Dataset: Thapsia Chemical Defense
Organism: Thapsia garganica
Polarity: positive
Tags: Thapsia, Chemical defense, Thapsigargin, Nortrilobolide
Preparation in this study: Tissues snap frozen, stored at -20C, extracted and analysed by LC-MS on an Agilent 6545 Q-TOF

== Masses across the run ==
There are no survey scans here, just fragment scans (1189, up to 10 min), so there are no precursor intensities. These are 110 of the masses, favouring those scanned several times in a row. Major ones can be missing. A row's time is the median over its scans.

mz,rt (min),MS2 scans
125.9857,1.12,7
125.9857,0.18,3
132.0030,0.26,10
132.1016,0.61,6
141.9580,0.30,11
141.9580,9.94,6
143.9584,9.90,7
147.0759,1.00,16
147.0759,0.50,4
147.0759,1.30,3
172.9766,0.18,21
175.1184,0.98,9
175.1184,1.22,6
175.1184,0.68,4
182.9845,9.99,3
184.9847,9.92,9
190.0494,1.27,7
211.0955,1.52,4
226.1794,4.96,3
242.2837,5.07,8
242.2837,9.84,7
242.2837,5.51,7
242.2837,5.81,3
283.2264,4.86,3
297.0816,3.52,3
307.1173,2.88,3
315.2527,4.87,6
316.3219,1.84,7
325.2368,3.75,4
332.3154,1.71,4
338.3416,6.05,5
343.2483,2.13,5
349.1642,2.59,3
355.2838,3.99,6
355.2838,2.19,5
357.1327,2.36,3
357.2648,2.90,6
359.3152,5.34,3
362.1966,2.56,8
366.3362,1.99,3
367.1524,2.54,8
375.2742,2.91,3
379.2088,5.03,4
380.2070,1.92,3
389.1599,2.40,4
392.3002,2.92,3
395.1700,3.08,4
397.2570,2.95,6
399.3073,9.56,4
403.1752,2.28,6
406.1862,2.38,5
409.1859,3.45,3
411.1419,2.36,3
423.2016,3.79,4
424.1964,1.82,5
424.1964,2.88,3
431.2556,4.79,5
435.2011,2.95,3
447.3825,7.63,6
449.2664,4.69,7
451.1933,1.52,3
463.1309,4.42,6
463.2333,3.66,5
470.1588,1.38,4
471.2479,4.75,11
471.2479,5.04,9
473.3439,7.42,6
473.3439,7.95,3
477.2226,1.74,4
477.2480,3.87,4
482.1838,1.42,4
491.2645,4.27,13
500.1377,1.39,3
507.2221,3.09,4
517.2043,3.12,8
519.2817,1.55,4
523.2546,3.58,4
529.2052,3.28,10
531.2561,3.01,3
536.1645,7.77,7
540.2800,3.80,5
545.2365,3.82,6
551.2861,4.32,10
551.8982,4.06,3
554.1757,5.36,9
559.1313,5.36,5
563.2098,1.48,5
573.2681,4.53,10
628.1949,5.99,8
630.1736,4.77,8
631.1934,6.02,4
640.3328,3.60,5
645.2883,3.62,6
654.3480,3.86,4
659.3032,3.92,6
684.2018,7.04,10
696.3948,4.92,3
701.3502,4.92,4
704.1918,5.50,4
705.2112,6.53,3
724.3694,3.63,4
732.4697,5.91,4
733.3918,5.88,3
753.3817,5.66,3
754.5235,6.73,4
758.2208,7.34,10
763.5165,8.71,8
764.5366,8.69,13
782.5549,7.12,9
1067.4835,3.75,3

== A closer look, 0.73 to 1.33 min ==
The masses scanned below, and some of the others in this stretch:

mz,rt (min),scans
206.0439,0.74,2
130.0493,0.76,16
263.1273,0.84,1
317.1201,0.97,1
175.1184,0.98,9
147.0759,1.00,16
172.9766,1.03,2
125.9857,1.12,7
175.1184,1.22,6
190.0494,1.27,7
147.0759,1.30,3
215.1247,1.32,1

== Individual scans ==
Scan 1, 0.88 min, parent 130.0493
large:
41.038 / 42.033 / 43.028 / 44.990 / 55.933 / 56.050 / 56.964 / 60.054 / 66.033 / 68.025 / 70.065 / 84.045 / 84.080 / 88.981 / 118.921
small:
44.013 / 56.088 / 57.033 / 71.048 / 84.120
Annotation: Composition C5H8NO3+; not identified further. Likely class: Carboxylic acids and derivatives.
Assigned peaks: 41.038 C3H5+ (C2H3NO3 lost); 42.033 C2H4N+ (C3H4O3 lost); 44.013 CH2NO+ (C4H6O2 lost); 57.033 C3H5O+ (C2H3NO2 lost); 66.033 C4H4N+ (CH2O2 + H2O lost); 84.045 C4H6NO+ (CH2O2 lost)

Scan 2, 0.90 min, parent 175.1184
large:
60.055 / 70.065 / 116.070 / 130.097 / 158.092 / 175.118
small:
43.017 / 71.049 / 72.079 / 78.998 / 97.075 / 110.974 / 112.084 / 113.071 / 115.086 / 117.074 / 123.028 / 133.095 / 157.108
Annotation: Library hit: Arginine; C6H14N4O2; [M+H]+; N=C(N)NCCCC(N)C(=O)O. (Organic acids and derivatives / Carboxylic acids and derivatives).
Assigned peaks: 70.065 C4H8N+; 71.049 C4H7O+; 97.075 C5H9N2+ (CH6N2O2 lost); 113.071 C5H9N2O+ (CH6N2O lost); 115.086 C5H11N2O+ (CH4N2O lost); 116.070 C5H10NO2+ (piece *CCCC(N)C(=O)O); 130.097 C5H12N3O+ (CH3NO lost); 157.108 C6H13N4O+ (H2O lost); 158.092 C6H12N3O2+ (NH3 lost); 175.118 C6H15N4O2+ precursor

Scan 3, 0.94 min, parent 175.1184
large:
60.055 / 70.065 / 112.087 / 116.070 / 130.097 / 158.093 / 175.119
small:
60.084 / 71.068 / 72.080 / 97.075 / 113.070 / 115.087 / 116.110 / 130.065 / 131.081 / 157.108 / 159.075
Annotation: C6H14N4O2, seen as [M+H]+. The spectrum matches Arginine, N=C(N)NCCCC(N)C(=O)O (MSI level 2). (Organic acids and derivatives > Carboxylic acids and derivatives).
Assigned peaks: 70.065 C4H8N+; 72.080 C4H10N+; 112.087 C5H10N3+ (CH5NO2 lost); 113.070 C5H9N2O+ (CH6N2O lost); 115.087 C5H11N2O+ (CH4N2O lost); 116.070 C5H10NO2+ (piece *CCCC(N)C(=O)O); 130.097 C5H12N3O+ (CH3NO lost); 157.108 C6H13N4O+ (H2O lost); 158.093 C6H12N3O2+ (NH3 lost); 175.119 C6H15N4O2+ precursor

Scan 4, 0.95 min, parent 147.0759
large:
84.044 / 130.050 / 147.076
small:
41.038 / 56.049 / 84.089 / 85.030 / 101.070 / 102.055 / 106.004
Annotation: Level 2: Glutamine | C5H10N2O3 | [M+H]+ | C(=O)(O)C(N)CCC(=N)O. Class: Organic acids and derivatives > Carboxylic acids and derivatives.
Assigned peaks: 56.049 C3H6N+ (C2H5NO3 lost); 84.044 C4H6NO+ (CH5NO2 lost); 101.070 C4H9N2O+ (CH2O2 lost); 102.055 C4H8NO2+ (CH3NO lost); 130.050 C5H8NO3+ (NH3 lost); 147.076 C5H11N2O3+ precursor

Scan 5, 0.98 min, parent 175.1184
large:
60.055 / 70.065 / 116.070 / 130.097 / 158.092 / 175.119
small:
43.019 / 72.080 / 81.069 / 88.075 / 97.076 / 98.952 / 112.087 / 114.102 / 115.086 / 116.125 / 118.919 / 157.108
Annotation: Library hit: Arginine; C6H14N4O2; [M+H]+; N=C(N)NCCCC(N)C(=O)O. Belongs to Carboxylic acids and derivatives.
Assigned peaks: 70.065 C4H8N+; 72.080 C4H10N+; 112.087 C5H10N3+ (CH5NO2 lost); 114.102 C5H12N3+ (CH3NO2 lost); 115.086 C5H11N2O+ (CH4N2O lost); 116.070 C5H10NO2+ (piece *CCCC(N)C(=O)O); 130.097 C5H12N3O+ (CH3NO lost); 157.108 C6H13N4O+ (H2O lost); 158.092 C6H12N3O2+ (NH3 lost); 175.119 C6H15N4O2+ precursor

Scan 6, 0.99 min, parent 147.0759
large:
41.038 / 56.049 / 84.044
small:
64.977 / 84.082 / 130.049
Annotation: Glutamine, C5H10N2O3, [M+H]+, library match (level 2). SMILES N=C(O)CCC(N)C(=O)O No standard was run, so an isomer is possible. Class: Organic acids and derivatives / Carboxylic acids and derivatives.
Assigned peaks: 41.038 C3H5+; 56.049 C3H6N+ (C2H5NO3 lost); 84.044 C4H6NO+ (CH5NO2 lost); 130.049 C5H8NO3+ (NH3 lost)

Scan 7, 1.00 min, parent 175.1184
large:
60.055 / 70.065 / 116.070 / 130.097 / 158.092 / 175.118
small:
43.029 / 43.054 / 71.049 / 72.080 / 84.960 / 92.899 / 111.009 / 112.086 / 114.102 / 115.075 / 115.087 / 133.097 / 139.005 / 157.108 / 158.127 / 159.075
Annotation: Arginine, C6H14N4O2, [M+H]+, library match (level 2). SMILES N=C(N)NCCCC(N)C(=O)O. Belongs to Organic acids and derivatives / Carboxylic acids and derivatives.
Assigned peaks: 70.065 C4H8N+; 72.080 C4H10N+; 112.086 C5H10N3+ (CH5NO2 lost); 114.102 C5H12N3+ (CH3NO2 lost); 116.070 C5H10NO2+ (piece *CCCC(N)C(=O)O); 130.097 C5H12N3O+ (CH3NO lost); 157.108 C6H13N4O+ (H2O lost); 158.092 C6H12N3O2+ (NH3 lost); 175.118 C6H15N4O2+ precursor

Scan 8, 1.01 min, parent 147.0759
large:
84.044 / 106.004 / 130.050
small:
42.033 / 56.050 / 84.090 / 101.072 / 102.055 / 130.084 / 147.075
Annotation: Level 2: Glutamine | C5H10N2O3 | [M+H]+ | C(=N)(O)CCC(N)C(=O)O Isomers are not excluded. (Organic acids and derivatives / Carboxylic acids and derivatives).
Assigned peaks: 56.050 C3H6N+ (C2H5NO3 lost); 84.044 C4H6NO+ (CH5NO2 lost); 102.055 C4H8NO2+ (CH3NO lost); 130.050 C5H8NO3+ (NH3 lost); 147.075 C5H11N2O3+ precursor

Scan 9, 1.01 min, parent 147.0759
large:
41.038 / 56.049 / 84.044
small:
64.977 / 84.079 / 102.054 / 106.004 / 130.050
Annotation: Glutamine, NC(=O)CCC(N)C(=O)O; C5H10N2O3, [M+H]+. No standard was run. Likely class: Carboxylic acids and derivatives.
Assigned peaks: 41.038 C3H5+; 56.049 C3H6N+ (C2H5NO3 lost); 84.044 C4H6NO+ (CH5NO2 lost)
Chance of each structure for C5H10N2O3 [M+H]+: Glutamine, NC(=O)CCC(N)C(=O)O (93%); not listed (7%)

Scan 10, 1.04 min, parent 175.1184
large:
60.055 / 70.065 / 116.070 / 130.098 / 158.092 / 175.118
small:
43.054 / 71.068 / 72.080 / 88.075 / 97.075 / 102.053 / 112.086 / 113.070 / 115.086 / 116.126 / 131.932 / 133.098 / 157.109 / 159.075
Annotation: [M+H]+, C6H14N4O2, C(CNC(=N)N)CC(N)C(=O)O, Arginine [level 2]. Belongs to Organic acids and derivatives > Carboxylic acids and derivatives.
Assigned peaks: 70.065 C4H8N+; 72.080 C4H10N+; 112.086 C5H10N3+ (CH5NO2 lost); 113.070 C5H9N2O+ (CH6N2O lost); 115.086 C5H11N2O+ (CH4N2O lost); 116.070 C5H10NO2+ (piece *CCCC(N)C(=O)O); 130.098 C5H12N3O+ (CH3NO lost); 158.092 C6H12N3O2+ (NH3 lost); 175.118 C6H15N4O2+ precursor

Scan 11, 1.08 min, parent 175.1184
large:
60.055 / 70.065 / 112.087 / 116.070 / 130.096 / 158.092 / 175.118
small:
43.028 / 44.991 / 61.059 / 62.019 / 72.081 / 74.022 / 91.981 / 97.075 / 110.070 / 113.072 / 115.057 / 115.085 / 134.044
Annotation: C6H14N4O2, seen as [M+H]+. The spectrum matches Arginine, N=C(N)NCCCC(N)C(=O)O (MSI level 2). No standard was run, so an isomer is possible. Compound class: Carboxylic acids and derivatives.
Assigned peaks: 70.065 C4H8N+; 72.081 C4H10N+; 112.087 C5H10N3+ (CH5NO2 lost); 116.070 C5H10NO2+ (piece *CCCC(N)C(=O)O); 130.096 C5H12N3O+ (CH3NO lost); 158.092 C6H12N3O2+ (NH3 lost); 175.118 C6H15N4O2+ precursor

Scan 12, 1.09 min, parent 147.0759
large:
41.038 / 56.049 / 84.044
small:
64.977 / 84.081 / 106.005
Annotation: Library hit: Glutamine; C5H10N2O3; [M+H]+; OC(=N)CCC(N)C(=O)O. Class: Carboxylic acids and derivatives.
Assigned peaks: 41.038 C3H5+; 56.049 C3H6N+ (C2H5NO3 lost); 84.044 C4H6NO+ (CH5NO2 lost)

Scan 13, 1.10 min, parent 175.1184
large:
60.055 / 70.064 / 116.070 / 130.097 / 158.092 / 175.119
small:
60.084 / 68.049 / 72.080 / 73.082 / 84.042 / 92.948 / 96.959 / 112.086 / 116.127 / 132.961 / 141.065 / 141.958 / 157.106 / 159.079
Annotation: Putatively Arginine (C6H14N4O2, [M+H]+): N=C(N)NCCCC(N)C(=O)O. (Carboxylic acids and derivatives).
Assigned peaks: 70.064 C4H8N+; 72.080 C4H10N+; 112.086 C5H10N3+ (CH5NO2 lost); 116.070 C5H10NO2+ (piece *CCCC(N)C(=O)O); 130.097 C5H12N3O+ (CH3NO lost); 158.092 C6H12N3O2+ (NH3 lost); 175.119 C6H15N4O2+ precursor

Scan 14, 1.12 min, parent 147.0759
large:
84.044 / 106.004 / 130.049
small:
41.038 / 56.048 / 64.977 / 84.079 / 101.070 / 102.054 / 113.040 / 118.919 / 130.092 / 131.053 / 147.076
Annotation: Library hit: Glutamine; C5H10N2O3; [M+H]+; N=C(O)CCC(N)C(=O)O. (Carboxylic acids and derivatives).
Assigned peaks: 56.048 C3H6N+ (C2H5NO3 lost); 84.044 C4H6NO+ (CH5NO2 lost); 101.070 C4H9N2O+ (CH2O2 lost); 102.054 C4H8NO2+ (CH3NO lost); 130.049 C5H8NO3+ (NH3 lost); 147.076 C5H11N2O3+ precursor

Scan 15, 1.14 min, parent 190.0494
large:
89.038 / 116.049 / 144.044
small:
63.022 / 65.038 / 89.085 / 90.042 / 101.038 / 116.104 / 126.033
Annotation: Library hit: Kynurenic acid; C10H7NO3; [M+H]+; O=C(O)c1cc(O)c2ccccc2n1. Class: Organoheterocyclic compounds > Quinolines and derivatives.
Assigned peaks: 63.022 C5H3+; 65.038 C5H5+; 89.038 C7H5+; 101.038 C8H5+ (C2H3NO3 lost); 116.049 C8H6N+ (C2H2O3 lost); 144.044 C9H6NO+ (CH2O2 lost)

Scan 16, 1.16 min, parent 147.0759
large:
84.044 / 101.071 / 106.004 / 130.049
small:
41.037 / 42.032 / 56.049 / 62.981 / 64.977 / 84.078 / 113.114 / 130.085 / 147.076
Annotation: [M+H]+ of Glutamine (C5H10N2O3); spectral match. N=C(O)CCC(N)C(=O)O. Compound class: Organic acids and derivatives > Carboxylic acids and derivatives.
Assigned peaks: 56.049 C3H6N+ (C2H5NO3 lost); 84.044 C4H6NO+ (CH5NO2 lost); 101.071 C4H9N2O+ (CH2O2 lost); 130.049 C5H8NO3+ (NH3 lost); 147.076 C5H11N2O3+ precursor

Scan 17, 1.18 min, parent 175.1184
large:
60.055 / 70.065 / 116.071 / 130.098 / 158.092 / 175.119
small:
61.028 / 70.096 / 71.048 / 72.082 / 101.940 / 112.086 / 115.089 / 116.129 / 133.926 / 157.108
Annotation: Putatively Arginine (C6H14N4O2, [M+H]+): N=C(N)NCCCC(N)C(=O)O Regioisomers cannot be ruled out by MS2. Class: Organic acids and derivatives / Carboxylic acids and derivatives.
Assigned peaks: 70.065 C4H8N+; 112.086 C5H10N3+ (CH5NO2 lost); 116.071 C5H10NO2+ (piece *CCCC(N)C(=O)O); 130.098 C5H12N3O+ (CH3NO lost); 157.108 C6H13N4O+ (H2O lost); 158.092 C6H12N3O2+ (NH3 lost); 175.119 C6H15N4O2+ precursor

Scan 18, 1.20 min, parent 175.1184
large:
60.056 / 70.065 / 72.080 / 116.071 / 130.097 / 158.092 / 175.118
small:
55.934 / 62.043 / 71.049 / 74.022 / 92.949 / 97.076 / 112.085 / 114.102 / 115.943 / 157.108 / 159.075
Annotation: Neutral formula C6H14N4O2 ([M+H]+); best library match Arginine, SMILES N=C(N)NCCCC(N)C(=O)O. Compound class: Organic acids and derivatives / Carboxylic acids and derivatives.
Assigned peaks: 70.065 C4H8N+; 72.080 C4H10N+; 114.102 C5H12N3+ (CH3NO2 lost); 116.071 C5H10NO2+ (piece *CCCC(N)C(=O)O); 130.097 C5H12N3O+ (CH3NO lost); 157.108 C6H13N4O+ (H2O lost); 158.092 C6H12N3O2+ (NH3 lost); 175.118 C6H15N4O2+ precursor

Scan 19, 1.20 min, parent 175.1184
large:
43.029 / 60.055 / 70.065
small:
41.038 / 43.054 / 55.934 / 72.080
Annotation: Neutral formula C6H14N4O2 ([M+H]+); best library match Arginine, SMILES N=C(N)NCCCC(N)C(=O)O. Belongs to Organic acids and derivatives / Carboxylic acids and derivatives.
Assigned peaks: 41.038 C3H5+; 43.054 C3H7+; 70.065 C4H8N+

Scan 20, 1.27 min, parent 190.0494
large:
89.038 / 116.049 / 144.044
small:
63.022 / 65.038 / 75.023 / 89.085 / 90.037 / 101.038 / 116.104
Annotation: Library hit: Kynurenic acid; C10H7NO3; [M+H]+; c12ccccc1c(O)cc(C(=O)O)n2. Compound class: Quinolines and derivatives.
Assigned peaks: 63.022 C5H3+; 65.038 C5H5+; 89.038 C7H5+; 101.038 C8H5+ (C2H3NO3 lost); 116.049 C8H6N+ (C2H2O3 lost); 144.044 C9H6NO+ (CH2O2 lost)

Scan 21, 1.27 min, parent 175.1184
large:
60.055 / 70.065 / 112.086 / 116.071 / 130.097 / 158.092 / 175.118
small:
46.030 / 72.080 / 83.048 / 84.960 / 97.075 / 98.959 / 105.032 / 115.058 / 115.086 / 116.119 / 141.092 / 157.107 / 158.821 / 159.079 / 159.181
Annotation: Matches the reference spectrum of Arginine. Formula C6H14N4O2, ion [M+H]+, structure N=C(N)NCCCC(N)C(=O)O. Class: Organic acids and derivatives > Carboxylic acids and derivatives.
Assigned peaks: 70.065 C4H8N+; 72.080 C4H10N+; 112.086 C5H10N3+ (CH5NO2 lost); 115.086 C5H11N2O+ (CH4N2O lost); 116.071 C5H10NO2+ (piece *CCCC(N)C(=O)O); 130.097 C5H12N3O+ (CH3NO lost); 157.107 C6H13N4O+ (H2O lost); 158.092 C6H12N3O2+ (NH3 lost); 175.118 C6H15N4O2+ precursor

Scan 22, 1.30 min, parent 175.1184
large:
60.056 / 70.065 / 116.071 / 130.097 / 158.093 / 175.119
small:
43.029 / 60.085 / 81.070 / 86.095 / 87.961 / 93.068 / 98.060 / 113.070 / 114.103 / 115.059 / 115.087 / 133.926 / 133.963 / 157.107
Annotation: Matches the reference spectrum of Arginine. Formula C6H14N4O2, ion [M+H]+, structure N=C(N)NCCCC(N)C(=O)O. No standard was run, so an isomer is possible. Compound class: Carboxylic acids and derivatives.
Assigned peaks: 70.065 C4H8N+; 116.071 C5H10NO2+ (piece *CCCC(N)C(=O)O); 130.097 C5H12N3O+ (CH3NO lost); 175.119 C6H15N4O2+ precursor

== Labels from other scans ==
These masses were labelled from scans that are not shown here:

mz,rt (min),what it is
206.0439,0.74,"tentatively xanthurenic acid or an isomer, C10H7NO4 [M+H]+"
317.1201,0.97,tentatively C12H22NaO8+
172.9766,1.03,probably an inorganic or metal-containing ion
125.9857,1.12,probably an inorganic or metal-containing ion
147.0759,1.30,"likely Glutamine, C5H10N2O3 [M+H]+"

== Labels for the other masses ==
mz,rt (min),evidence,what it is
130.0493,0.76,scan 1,C5H8NO3+
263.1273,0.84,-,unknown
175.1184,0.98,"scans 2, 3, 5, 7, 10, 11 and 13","putatively Arginine, C6H14N4O2 [M+H]+"
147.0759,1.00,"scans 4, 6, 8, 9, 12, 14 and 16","putatively Glutamine, C5H10N2O3 [M+H]+"
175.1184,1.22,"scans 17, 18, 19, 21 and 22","putatively Arginine, C6H14N4O2 [M+H]+"
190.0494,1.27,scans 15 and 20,"putatively Kynurenic acid, C10H7NO3 [M+H]+"
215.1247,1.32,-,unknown